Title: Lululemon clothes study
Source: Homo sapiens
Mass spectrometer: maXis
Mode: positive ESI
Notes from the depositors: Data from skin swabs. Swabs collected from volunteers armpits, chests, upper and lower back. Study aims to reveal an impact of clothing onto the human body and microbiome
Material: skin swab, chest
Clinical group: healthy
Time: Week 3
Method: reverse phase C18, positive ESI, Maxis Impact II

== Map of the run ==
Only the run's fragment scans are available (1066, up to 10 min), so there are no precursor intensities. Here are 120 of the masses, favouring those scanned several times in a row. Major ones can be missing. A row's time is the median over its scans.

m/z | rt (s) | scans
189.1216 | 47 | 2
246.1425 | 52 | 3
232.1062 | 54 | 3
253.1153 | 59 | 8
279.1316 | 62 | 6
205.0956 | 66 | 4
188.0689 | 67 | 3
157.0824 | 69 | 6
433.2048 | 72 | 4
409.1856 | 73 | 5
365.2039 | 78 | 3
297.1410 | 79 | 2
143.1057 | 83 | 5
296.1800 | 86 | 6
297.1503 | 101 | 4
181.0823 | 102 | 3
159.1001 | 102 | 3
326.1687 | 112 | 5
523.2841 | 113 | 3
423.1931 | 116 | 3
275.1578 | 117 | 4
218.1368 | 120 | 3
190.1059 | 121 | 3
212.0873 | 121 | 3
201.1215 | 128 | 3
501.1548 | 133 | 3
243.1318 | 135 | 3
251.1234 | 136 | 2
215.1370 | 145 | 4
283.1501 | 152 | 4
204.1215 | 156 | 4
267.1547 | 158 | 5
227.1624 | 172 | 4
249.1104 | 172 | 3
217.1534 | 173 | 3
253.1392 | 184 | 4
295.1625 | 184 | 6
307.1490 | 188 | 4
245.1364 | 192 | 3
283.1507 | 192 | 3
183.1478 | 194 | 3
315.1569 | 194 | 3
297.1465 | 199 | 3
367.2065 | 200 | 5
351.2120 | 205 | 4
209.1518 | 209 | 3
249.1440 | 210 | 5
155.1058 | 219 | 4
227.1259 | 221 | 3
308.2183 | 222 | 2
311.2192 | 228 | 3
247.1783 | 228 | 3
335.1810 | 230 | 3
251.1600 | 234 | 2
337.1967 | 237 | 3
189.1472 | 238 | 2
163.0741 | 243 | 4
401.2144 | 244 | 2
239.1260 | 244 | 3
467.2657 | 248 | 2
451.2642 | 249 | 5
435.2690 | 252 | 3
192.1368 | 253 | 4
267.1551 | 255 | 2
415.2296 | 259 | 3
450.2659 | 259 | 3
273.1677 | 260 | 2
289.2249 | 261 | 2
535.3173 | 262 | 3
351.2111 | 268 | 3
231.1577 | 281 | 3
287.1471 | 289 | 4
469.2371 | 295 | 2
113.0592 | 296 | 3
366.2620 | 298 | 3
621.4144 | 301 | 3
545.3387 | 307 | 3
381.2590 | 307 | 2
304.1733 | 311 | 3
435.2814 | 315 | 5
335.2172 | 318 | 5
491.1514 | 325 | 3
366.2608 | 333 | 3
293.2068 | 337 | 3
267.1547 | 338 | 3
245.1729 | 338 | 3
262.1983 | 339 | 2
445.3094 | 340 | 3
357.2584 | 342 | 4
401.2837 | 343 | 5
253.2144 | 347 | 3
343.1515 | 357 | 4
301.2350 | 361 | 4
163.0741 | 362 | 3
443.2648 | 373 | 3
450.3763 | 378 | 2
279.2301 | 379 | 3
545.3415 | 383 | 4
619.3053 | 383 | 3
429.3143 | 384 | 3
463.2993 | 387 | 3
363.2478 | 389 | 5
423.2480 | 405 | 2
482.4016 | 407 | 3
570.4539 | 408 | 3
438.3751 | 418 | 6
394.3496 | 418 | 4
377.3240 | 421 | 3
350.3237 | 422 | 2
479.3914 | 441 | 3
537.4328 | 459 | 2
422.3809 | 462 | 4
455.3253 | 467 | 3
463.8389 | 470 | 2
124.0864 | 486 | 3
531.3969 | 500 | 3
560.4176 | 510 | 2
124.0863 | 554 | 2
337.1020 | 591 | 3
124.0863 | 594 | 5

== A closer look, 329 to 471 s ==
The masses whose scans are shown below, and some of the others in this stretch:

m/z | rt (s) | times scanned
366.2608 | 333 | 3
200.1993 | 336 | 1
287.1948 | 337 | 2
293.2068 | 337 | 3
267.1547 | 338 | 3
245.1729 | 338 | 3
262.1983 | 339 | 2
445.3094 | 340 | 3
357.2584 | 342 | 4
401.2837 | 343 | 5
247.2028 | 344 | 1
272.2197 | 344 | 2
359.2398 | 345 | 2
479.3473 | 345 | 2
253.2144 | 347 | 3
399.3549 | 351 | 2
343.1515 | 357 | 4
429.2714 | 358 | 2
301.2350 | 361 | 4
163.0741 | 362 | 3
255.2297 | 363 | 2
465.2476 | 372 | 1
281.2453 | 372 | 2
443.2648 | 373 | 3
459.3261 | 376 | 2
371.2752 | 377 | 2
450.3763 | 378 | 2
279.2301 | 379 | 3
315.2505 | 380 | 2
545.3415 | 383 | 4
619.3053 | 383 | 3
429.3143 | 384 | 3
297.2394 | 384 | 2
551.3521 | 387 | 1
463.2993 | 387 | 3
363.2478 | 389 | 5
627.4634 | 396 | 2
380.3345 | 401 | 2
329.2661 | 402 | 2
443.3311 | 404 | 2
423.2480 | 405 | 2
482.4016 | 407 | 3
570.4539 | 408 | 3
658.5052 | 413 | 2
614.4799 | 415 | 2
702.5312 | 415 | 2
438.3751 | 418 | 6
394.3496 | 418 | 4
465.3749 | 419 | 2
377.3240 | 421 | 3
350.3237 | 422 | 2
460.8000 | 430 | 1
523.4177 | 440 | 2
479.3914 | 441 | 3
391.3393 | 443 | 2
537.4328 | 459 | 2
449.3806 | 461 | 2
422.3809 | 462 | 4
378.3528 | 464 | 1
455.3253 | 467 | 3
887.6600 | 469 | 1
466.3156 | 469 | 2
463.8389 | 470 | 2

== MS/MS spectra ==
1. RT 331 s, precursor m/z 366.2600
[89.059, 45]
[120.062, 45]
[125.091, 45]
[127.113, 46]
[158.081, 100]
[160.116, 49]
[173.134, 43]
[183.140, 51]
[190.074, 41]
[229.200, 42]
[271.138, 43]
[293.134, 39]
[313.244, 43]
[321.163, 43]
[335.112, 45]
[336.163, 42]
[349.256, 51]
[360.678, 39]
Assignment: Best ion formula, uncertain: C21H36NO4+. A better scan would help confirm this. Much of the strong signal is not assigned to this ion.

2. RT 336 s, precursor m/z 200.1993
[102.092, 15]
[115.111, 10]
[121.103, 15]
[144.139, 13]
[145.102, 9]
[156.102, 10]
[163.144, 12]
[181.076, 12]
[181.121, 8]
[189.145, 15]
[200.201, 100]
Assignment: Best ion formula, uncertain: C12H26NO+. A better scan would help confirm this.

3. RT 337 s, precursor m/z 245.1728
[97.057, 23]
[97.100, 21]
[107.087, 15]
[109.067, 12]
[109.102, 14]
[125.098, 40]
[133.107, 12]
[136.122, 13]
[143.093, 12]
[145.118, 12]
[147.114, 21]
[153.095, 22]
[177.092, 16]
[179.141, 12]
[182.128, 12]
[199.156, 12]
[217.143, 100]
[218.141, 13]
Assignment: [M+H]+ of C13H24O4; a weak lead is Diethyl azelate, CCOC(=O)CCCCCCCC(=O)OCC or something close to it. Estimated probability 0.57.
Possible structures for C13H24O4 [M+H]+ (probability):
Diethyl azelate, CCOC(=O)CCCCCCCC(=O)OCC (0.32)
other (0.68)
Fragment ions:
97.100 = C7H13+
107.087 = C8H11+
109.067 = C7H9O+
109.102 = C8H13+
125.098 = C8H13O+
179.141 = C12H19O+
217.143 = C11H21O4+ (loss of C2H4)

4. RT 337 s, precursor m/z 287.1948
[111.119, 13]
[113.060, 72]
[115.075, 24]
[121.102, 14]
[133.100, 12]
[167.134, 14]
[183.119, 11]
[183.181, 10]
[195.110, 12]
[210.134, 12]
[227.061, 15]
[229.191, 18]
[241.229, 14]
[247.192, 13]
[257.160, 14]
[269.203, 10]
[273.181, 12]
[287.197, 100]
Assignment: Ranked ion formulas (unconfirmed): C14H27N2O4+ 0.13. Fragments with one fitting formula: 121.102 C9H13+.

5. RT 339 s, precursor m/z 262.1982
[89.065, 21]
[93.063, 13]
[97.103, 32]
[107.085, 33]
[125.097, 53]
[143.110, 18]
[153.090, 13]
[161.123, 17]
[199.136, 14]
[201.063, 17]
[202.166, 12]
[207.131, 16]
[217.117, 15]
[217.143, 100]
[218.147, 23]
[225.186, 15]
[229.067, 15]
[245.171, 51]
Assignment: Comes out with scan 3, and the two masses fit one molecule, C13H24O4, as [M+H]+ there and [M+NH4]+ here. That would make the ion C13H28NO4+.

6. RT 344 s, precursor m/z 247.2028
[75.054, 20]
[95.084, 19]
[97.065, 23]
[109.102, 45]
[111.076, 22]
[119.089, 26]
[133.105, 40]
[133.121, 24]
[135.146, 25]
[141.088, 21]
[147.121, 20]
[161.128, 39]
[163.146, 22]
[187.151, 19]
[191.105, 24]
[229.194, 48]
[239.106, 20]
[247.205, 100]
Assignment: Losses from the precursor: H2O to 229.194. Fragments with one fitting formula: 133.121 C7H17O2+, 109.102 C8H13+, 75.054 C2H7N2O+.

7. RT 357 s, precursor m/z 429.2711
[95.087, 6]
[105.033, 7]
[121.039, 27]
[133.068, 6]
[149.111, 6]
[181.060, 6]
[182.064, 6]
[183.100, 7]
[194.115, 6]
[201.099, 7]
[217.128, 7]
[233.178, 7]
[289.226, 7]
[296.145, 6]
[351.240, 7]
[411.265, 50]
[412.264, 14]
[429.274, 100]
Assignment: Fragments with one fitting formula: 95.087 C7H11+.

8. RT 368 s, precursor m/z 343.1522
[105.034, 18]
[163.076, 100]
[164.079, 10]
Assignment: [M+H]+ of C20H22O5; best candidate, uncertain: Di(propylene glycol) dibenzoate, CC(COCC(C)OC(=O)c1ccccc1)OC(=O)c1ccccc1. Estimated probability 0.61. Class: Benzene and substituted derivatives.
Possible structures for C20H22O5 [M+H]+ (probability):
Di(propylene glycol) dibenzoate, CC(COCC(C)OC(=O)c1ccccc1)OC(=O)c1ccccc1 (0.61)
2-(2-benzoyloxypropoxy)propyl benzoate, CC(COC(=O)c1ccccc1)OCC(C)OC(=O)c1ccccc1 (0.11)
3-(3-benzoyloxypropoxy)propyl benzoate, O=C(OCCCOCCCOC(=O)c1ccccc1)c1ccccc1 (0.10)
2-(1-benzoyloxypropan-2-yloxy)propyl benzoate, CC(COC(=O)c1ccccc1)OC(C)COC(=O)c1ccccc1 (0.09)
other (0.09)
Fragment ions:
105.034 = C7H5O+
163.076 = C10H11O2+

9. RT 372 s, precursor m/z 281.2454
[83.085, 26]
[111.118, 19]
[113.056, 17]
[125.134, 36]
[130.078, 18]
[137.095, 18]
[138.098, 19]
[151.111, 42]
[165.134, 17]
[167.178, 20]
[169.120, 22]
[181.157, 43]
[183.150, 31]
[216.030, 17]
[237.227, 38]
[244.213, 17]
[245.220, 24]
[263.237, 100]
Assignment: Best ion formula, uncertain: C18H33O2+.

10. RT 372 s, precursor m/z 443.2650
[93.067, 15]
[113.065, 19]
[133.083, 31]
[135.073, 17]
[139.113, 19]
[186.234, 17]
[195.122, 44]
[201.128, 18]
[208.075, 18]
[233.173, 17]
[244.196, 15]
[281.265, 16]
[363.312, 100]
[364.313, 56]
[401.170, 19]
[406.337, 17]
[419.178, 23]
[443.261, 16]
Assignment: Ion formula C20H43O8S+; adduct and structure open. A better scan would help confirm this. Much of the strong signal is not assigned to this ion.

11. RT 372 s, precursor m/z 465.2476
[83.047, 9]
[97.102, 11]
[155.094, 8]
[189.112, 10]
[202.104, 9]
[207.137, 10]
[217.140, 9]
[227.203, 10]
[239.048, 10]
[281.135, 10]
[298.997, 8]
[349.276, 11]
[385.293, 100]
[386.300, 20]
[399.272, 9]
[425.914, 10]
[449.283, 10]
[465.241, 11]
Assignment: [M+Na]+ of C20H42O8S; a weak lead is CCCCCCCCCCCCOCCOCCOCCOCCOS(=O)(=O)O or something close to it. Estimated probability 0.55. Class: Organic sulfuric acids and derivatives. This ion alone may not settle the call.
Fragment ions:
97.102 = C7H13+
189.112 = C9H17O4+
385.293 = C20H42NaO5+ (loss of SO3)
399.272 = C20H40NaO6+ (loss of H2O2S)

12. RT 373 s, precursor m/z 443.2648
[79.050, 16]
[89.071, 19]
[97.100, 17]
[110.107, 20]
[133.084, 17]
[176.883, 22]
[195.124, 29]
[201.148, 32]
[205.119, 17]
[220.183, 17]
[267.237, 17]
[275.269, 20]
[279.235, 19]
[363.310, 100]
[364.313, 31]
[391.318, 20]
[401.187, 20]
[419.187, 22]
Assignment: Appears at about the same time as scan 11, and together they fit one molecule, C20H42O8S, as [M+Na]+ there and [M+H]+ here. That would make the ion C20H43O8S+.

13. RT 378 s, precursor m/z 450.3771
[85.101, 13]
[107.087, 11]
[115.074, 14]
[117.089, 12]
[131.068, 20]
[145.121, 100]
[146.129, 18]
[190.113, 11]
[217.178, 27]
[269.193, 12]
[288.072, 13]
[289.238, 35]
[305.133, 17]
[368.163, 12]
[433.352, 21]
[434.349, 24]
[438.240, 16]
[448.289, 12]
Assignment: Ranked ion formulas (unconfirmed): C24H52NO6+ 0.57. The first would be C24H48O6 as [M+NH4]+. If C24H52NO6+: fragment formulas: 434.349 C23H48NO6+, 433.352 C24H49O6+, 289.238 C16H33O4+, 217.178 C12H25O3+, 145.121 C8H17O2+, 115.074 C6H11O2+, 107.087 C8H11+, 85.101 C6H13+. Losses from the precursor: NH3 to 433.352.

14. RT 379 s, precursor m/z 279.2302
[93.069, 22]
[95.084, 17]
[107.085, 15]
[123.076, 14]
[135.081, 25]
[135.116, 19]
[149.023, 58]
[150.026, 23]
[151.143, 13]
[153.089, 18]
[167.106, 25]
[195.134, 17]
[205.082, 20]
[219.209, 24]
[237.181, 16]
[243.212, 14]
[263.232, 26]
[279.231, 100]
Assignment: Best ion formula, uncertain: C18H31O2+.

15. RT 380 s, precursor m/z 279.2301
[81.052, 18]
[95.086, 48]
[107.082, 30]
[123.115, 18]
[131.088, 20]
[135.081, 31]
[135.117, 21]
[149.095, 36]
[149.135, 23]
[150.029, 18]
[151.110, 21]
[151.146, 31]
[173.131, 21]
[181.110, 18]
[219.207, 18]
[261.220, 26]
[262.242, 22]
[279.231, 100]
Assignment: A weak lead: FA 18:3, C18H30O2, [M+H]+. Much of the strong signal is not assigned to this ion.

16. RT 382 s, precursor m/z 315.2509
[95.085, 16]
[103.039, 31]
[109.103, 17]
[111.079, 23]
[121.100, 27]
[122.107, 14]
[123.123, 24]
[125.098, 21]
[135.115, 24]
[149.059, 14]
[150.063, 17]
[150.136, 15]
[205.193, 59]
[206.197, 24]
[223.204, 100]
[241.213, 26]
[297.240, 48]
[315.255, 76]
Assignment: Likely the lipid MG 15:1 (C18H34O4, [M+H]+). Estimated probability 0.71.
Fragment ions:
95.085 = C7H11+
103.039 = C4H7O3+
109.103 = C8H13+
111.079 = C7H11O+
121.100 = C9H13+
125.098 = C8H13O+
205.193 = C15H25+
223.204 = C15H27O+ (loss of C3H8O3)
297.240 = C18H33O3+ (loss of H2O)
315.255 = precursor

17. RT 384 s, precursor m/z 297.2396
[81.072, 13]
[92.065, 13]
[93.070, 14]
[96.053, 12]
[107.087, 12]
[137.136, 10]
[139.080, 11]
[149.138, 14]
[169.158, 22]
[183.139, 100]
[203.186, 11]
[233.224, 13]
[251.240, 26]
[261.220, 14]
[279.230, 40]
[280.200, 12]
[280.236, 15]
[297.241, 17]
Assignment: Ion formula C18H33O3+; adduct and structure open. A better scan would help confirm this. Estimated probability 0.95.
Fragment ions:
93.070 = C7H9+
107.087 = C8H11+
169.158 = C11H21O+
183.139 = C11H19O2+
233.224 = C17H29+ (loss of CH2O2 + H2O)
261.220 = C18H29O+ (loss of 2 H2O)
279.230 = C18H31O2+ (loss of H2O)
297.241 = precursor

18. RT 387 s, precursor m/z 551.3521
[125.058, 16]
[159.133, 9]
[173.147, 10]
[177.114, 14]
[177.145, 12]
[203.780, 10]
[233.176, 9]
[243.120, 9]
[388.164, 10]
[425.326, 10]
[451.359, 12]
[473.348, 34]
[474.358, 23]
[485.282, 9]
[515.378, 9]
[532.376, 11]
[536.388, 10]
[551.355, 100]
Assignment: Losses from the precursor: HCl to 515.378.

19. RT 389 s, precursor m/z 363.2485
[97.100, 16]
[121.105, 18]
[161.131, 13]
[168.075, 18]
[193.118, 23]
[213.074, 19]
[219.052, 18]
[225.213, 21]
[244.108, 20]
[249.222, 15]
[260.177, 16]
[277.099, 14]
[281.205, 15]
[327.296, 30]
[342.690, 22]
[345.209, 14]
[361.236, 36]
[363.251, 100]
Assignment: Best ion formula, uncertain: C22H35O4+. This spectrum alone may not be enough to confirm it.

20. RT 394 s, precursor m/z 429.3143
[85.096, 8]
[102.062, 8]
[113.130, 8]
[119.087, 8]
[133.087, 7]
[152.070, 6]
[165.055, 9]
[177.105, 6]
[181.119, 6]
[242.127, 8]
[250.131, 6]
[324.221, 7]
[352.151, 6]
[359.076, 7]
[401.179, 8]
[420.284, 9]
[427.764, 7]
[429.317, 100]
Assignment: Best ion formula, uncertain: C22H46NaO6+. This ion alone may not settle the call.

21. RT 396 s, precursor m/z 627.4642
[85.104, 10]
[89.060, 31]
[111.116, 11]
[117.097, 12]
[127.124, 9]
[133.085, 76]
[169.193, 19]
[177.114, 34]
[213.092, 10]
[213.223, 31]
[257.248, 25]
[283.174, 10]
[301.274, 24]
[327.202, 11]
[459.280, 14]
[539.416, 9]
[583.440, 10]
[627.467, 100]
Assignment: [M+H]+ of C32H66O11; a weak lead is CCCCCCCCCCCCOCCOCCOCCOCCOCCOCCOCCOCCOCCOCCO or something close to it. Estimated probability 0.69.
Fragment ions:
89.060 = C4H9O2+
111.116 = C8H15+
133.085 = C6H13O3+
169.193 = C12H25+
177.114 = C8H17O4+
213.092 = C14H13O2+
213.223 = C14H29O+
257.248 = C16H33O2+
283.174 = C12H27O7+
301.274 = C18H37O3+
327.202 = C14H31O8+
459.280 = C20H43O11+
539.416 = C28H59O9+ (loss of C4H8O2)
583.440 = C30H63O10+ (loss of C2H4O)
627.467 = precursor

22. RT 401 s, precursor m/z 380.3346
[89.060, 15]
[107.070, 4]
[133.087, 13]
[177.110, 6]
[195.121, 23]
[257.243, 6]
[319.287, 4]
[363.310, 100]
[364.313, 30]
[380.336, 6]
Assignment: [M+NH4]+ of C20H42O5; probably 3,6,9,12-Tetraoxatetracosan-1-ol, CCCCCCCCCCCCOCCOCCOCCOCCO or a near isomer. Estimated probability 0.82. Class: Organooxygen compounds.
Fragment ions:
107.070 = C4H11O3+
195.121 = C8H19O5+
319.287 = C18H39O4+ (loss of C2H7NO)
363.310 = C20H43O5+ (loss of NH3)

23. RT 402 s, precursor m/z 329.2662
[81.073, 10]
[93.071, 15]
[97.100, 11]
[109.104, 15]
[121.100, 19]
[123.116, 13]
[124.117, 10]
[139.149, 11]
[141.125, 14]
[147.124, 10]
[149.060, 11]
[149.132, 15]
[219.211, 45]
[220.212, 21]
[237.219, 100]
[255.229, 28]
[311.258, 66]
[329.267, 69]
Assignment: A weak lead: MG 16:1, C19H36O4, [M+H]+. Estimated probability 0.57.
Fragment ions:
93.071 = C7H9+
97.100 = C7H13+
121.100 = C9H13+
123.116 = C9H15+
139.149 = C10H19+
149.132 = C11H17+
219.211 = C16H27+
237.219 = C16H29O+ (loss of C3H8O3)
311.258 = C19H35O3+ (loss of H2O)
329.267 = precursor

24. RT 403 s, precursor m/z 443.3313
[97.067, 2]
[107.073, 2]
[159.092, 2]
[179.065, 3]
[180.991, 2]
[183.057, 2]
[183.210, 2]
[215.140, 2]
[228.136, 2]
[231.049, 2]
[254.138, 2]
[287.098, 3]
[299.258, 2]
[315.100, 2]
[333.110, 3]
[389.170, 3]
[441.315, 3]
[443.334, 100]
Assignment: Best ion formula, uncertain: C23H48NaO6+. This ion alone may not settle the call.

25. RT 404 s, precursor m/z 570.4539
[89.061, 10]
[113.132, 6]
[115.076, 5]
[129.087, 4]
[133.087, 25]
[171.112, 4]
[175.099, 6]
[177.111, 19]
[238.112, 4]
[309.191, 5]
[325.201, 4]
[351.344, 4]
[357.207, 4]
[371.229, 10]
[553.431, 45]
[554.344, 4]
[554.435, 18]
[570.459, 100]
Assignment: Likely formula C29H60O9 ([M+NH4]+, ion C29H64NO9+). Estimated probability 0.90. Class: Organooxygen compounds. A better scan would help confirm this.
Possible structures for C29H60O9 [M+NH4]+ (probability):
CCCCCCCCCCCCCOCCOCCOCCOCCOCCOCCOCCOCCO (0.27)
CC(C)CCCCCCCCCCOCCOCCOCCOCCOCCOCCOCCOCCO (0.06)
other (0.67)
Fragment ions:
89.061 = C4H9O2+
113.132 = C8H17+
115.076 = C6H11O2+
133.087 = C6H13O3+
177.111 = C8H17O4+
309.191 = C14H29O7+
371.229 = C16H35O9+
553.431 = C29H61O9+ (loss of NH3)
570.459 = precursor

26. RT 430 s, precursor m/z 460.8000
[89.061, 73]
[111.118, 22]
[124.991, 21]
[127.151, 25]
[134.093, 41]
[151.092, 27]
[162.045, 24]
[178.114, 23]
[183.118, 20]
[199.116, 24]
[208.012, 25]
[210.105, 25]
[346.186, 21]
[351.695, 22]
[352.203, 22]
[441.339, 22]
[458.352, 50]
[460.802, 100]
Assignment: Fragments with one fitting formula: 111.118 C8H15+, 89.061 C4H9O2+. Often a marker: 89.061 (polyethylene glycol unit); isomers are possible.

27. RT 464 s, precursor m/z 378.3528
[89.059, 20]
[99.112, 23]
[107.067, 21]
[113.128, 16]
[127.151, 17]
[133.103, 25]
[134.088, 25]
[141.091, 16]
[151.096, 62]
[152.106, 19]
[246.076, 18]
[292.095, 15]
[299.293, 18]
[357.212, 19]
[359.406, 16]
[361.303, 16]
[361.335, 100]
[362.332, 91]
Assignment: Best ion formula, uncertain: C21H48NO4+. A better scan would help confirm this. Much of the strong signal is not assigned to this ion.

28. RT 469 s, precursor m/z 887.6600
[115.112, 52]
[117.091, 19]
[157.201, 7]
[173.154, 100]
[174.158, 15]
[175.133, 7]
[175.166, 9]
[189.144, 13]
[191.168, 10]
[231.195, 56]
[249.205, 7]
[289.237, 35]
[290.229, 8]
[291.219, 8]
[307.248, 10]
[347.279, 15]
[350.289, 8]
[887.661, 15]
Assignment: Best ion formula, uncertain: C46H95O15+. Estimated probability 0.64. Class: Organooxygen compounds.
Possible structures for C46H94O15 [M+H]+ (probability):
CCCCOCC(C)OCC(C)OCC(C)OCC(C)OCC(C)OCC(C)OCC(C)OCC(C)OCC(C)OCC(C)OCC(C)OCC(C)OCC(C)OCC(C)O (0.37)
CCCCOC(C)COC(C)COC(C)COC(C)COC(C)COC(C)COC(C)COC(C)COC(C)COC(C)COC(C)COC(C)COC(C)COC(C)CO (0.14)
other (0.49)
Fragment ions:
115.112 = C7H15O+
117.091 = C6H13O2+
173.154 = C10H21O2+
175.133 = C9H19O3+
231.195 = C13H27O3+
249.205 = C13H29O4+
289.237 = C16H33O4+
291.219 = C15H31O5+
307.248 = C16H35O5+
347.279 = C19H39O5+
887.661 = precursor

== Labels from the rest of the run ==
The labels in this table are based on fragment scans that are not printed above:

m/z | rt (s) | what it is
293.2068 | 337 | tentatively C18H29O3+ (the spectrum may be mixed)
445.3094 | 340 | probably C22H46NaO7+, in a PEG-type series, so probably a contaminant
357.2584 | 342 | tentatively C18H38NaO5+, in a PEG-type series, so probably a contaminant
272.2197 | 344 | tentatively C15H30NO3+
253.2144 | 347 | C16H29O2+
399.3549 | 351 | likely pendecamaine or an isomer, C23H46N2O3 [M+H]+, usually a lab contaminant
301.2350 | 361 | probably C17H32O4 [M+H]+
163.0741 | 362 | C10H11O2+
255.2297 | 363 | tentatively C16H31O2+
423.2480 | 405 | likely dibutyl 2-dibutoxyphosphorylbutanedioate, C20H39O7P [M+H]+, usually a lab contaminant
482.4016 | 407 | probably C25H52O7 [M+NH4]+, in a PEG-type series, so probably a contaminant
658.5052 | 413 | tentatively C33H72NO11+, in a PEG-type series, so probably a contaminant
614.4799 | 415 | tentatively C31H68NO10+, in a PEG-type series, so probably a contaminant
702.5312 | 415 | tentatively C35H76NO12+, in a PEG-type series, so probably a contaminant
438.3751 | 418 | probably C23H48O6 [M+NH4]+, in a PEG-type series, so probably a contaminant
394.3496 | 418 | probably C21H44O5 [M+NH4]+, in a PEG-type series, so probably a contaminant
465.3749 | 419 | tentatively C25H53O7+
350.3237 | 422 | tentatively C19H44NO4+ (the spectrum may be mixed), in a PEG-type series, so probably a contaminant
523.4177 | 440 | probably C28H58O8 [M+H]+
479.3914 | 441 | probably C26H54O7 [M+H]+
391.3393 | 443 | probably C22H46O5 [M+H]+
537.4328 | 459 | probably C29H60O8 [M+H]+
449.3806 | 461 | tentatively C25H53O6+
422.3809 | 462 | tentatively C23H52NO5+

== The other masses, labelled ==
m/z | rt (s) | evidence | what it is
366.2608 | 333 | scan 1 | tentatively C21H36NO4+ (the spectrum may be mixed)
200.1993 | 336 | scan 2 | tentatively C12H26NO+
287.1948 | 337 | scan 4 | no label
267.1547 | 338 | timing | probably [M+Na]+ of the molecule that gives 245.1729 (tentatively Diethyl azelate or an isomer), usually a lab contaminant
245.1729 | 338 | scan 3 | tentatively Diethyl azelate or an isomer, C13H24O4 [M+H]+, usually a lab contaminant
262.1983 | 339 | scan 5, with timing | probably [M+NH4]+ of the molecule that gives 245.1729 (tentatively Diethyl azelate or an isomer), usually a lab contaminant
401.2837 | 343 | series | probably an ethoxylated polymer, one of a series 44.026 Da apart in neutral mass
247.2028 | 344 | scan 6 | no label
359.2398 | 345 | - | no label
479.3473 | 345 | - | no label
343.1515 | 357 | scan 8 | tentatively Di(propylene glycol) dibenzoate, C20H22O5 [M+H]+, usually a lab contaminant
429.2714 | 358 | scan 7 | no label
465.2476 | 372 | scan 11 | tentatively CCCCCCCCCCCCOCCOCCOCCOCCOS(=O)(=O)O or an isomer, C20H42O8S [M+Na]+, usually a lab contaminant
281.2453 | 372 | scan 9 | tentatively C18H33O2+
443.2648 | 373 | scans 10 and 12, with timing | probably [M+H]+ of the molecule that gives 465.2476 (tentatively CCCCCCCCCCCCOCCOCCOCCOCCOS(=O)(=O)O or an isomer), usually a lab contaminant
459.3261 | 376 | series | probably an ethoxylated polymer, one of a series 44.026 Da apart in neutral mass
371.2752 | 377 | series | probably an ethoxylated polymer, one of a series 44.026 Da apart in neutral mass
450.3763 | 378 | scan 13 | no label
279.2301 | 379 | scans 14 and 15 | tentatively FA 18:3, C18H30O2 [M+H]+ (the spectrum may be mixed)
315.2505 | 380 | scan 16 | likely MG 15:1, C18H34O4 [M+H]+
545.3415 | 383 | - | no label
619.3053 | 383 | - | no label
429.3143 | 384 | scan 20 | tentatively C22H46NaO6+
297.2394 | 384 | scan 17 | probably C18H33O3+
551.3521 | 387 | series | probably an ethoxylated polymer, one of a series 44.026 Da apart in neutral mass
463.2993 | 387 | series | probably an ethoxylated polymer, one of a series 44.026 Da apart in neutral mass
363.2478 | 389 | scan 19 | tentatively C22H35O4+
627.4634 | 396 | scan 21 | tentatively CCCCCCCCCCCCOCCOCCOCCOCCOCCOCCOCCOCCOCCOCCO or an isomer, C32H66O11 [M+H]+, usually a lab contaminant
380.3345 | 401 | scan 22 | likely 3,6,9,12-Tetraoxatetracosan-1-ol or an isomer, C20H42O5 [M+NH4]+, usually a lab contaminant
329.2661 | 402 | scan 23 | tentatively MG 16:1, C19H36O4 [M+H]+
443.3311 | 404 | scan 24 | tentatively C23H48NaO6+
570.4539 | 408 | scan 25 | probably C29H60O9 [M+NH4]+, in a PEG-type series, so probably a contaminant
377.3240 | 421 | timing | probably [M+H]+ of the molecule that gives 394.3496 (C21H44O5), in a PEG-type series, so probably a contaminant
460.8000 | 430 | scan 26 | no label
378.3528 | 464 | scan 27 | tentatively C21H48NO4+ (the spectrum may be mixed)
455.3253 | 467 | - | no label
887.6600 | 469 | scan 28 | tentatively C46H95O15+
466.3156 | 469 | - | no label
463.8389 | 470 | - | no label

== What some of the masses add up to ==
- At 338 s, 3 masses probably come from one molecule, tentatively Diethyl azelate or an isomer (C13H24O4), usually a lab contaminant: 245.1729 [M+H]+, 267.1547 [M+Na]+ and 262.1983 [M+NH4]+.
- At 372 s, 2 masses probably come from one molecule, tentatively CCCCCCCCCCCCOCCOCCOCCOCCOS(=O)(=O)O or an isomer (C20H42O8S), usually a lab contaminant: 465.2476 [M+Na]+ and 443.2648 [M+H]+.
- At 418 s, 2 masses probably come from one molecule, C21H44O5, in a PEG-type series, so probably a contaminant: 394.3496 [M+NH4]+ and 377.3240 [M+H]+.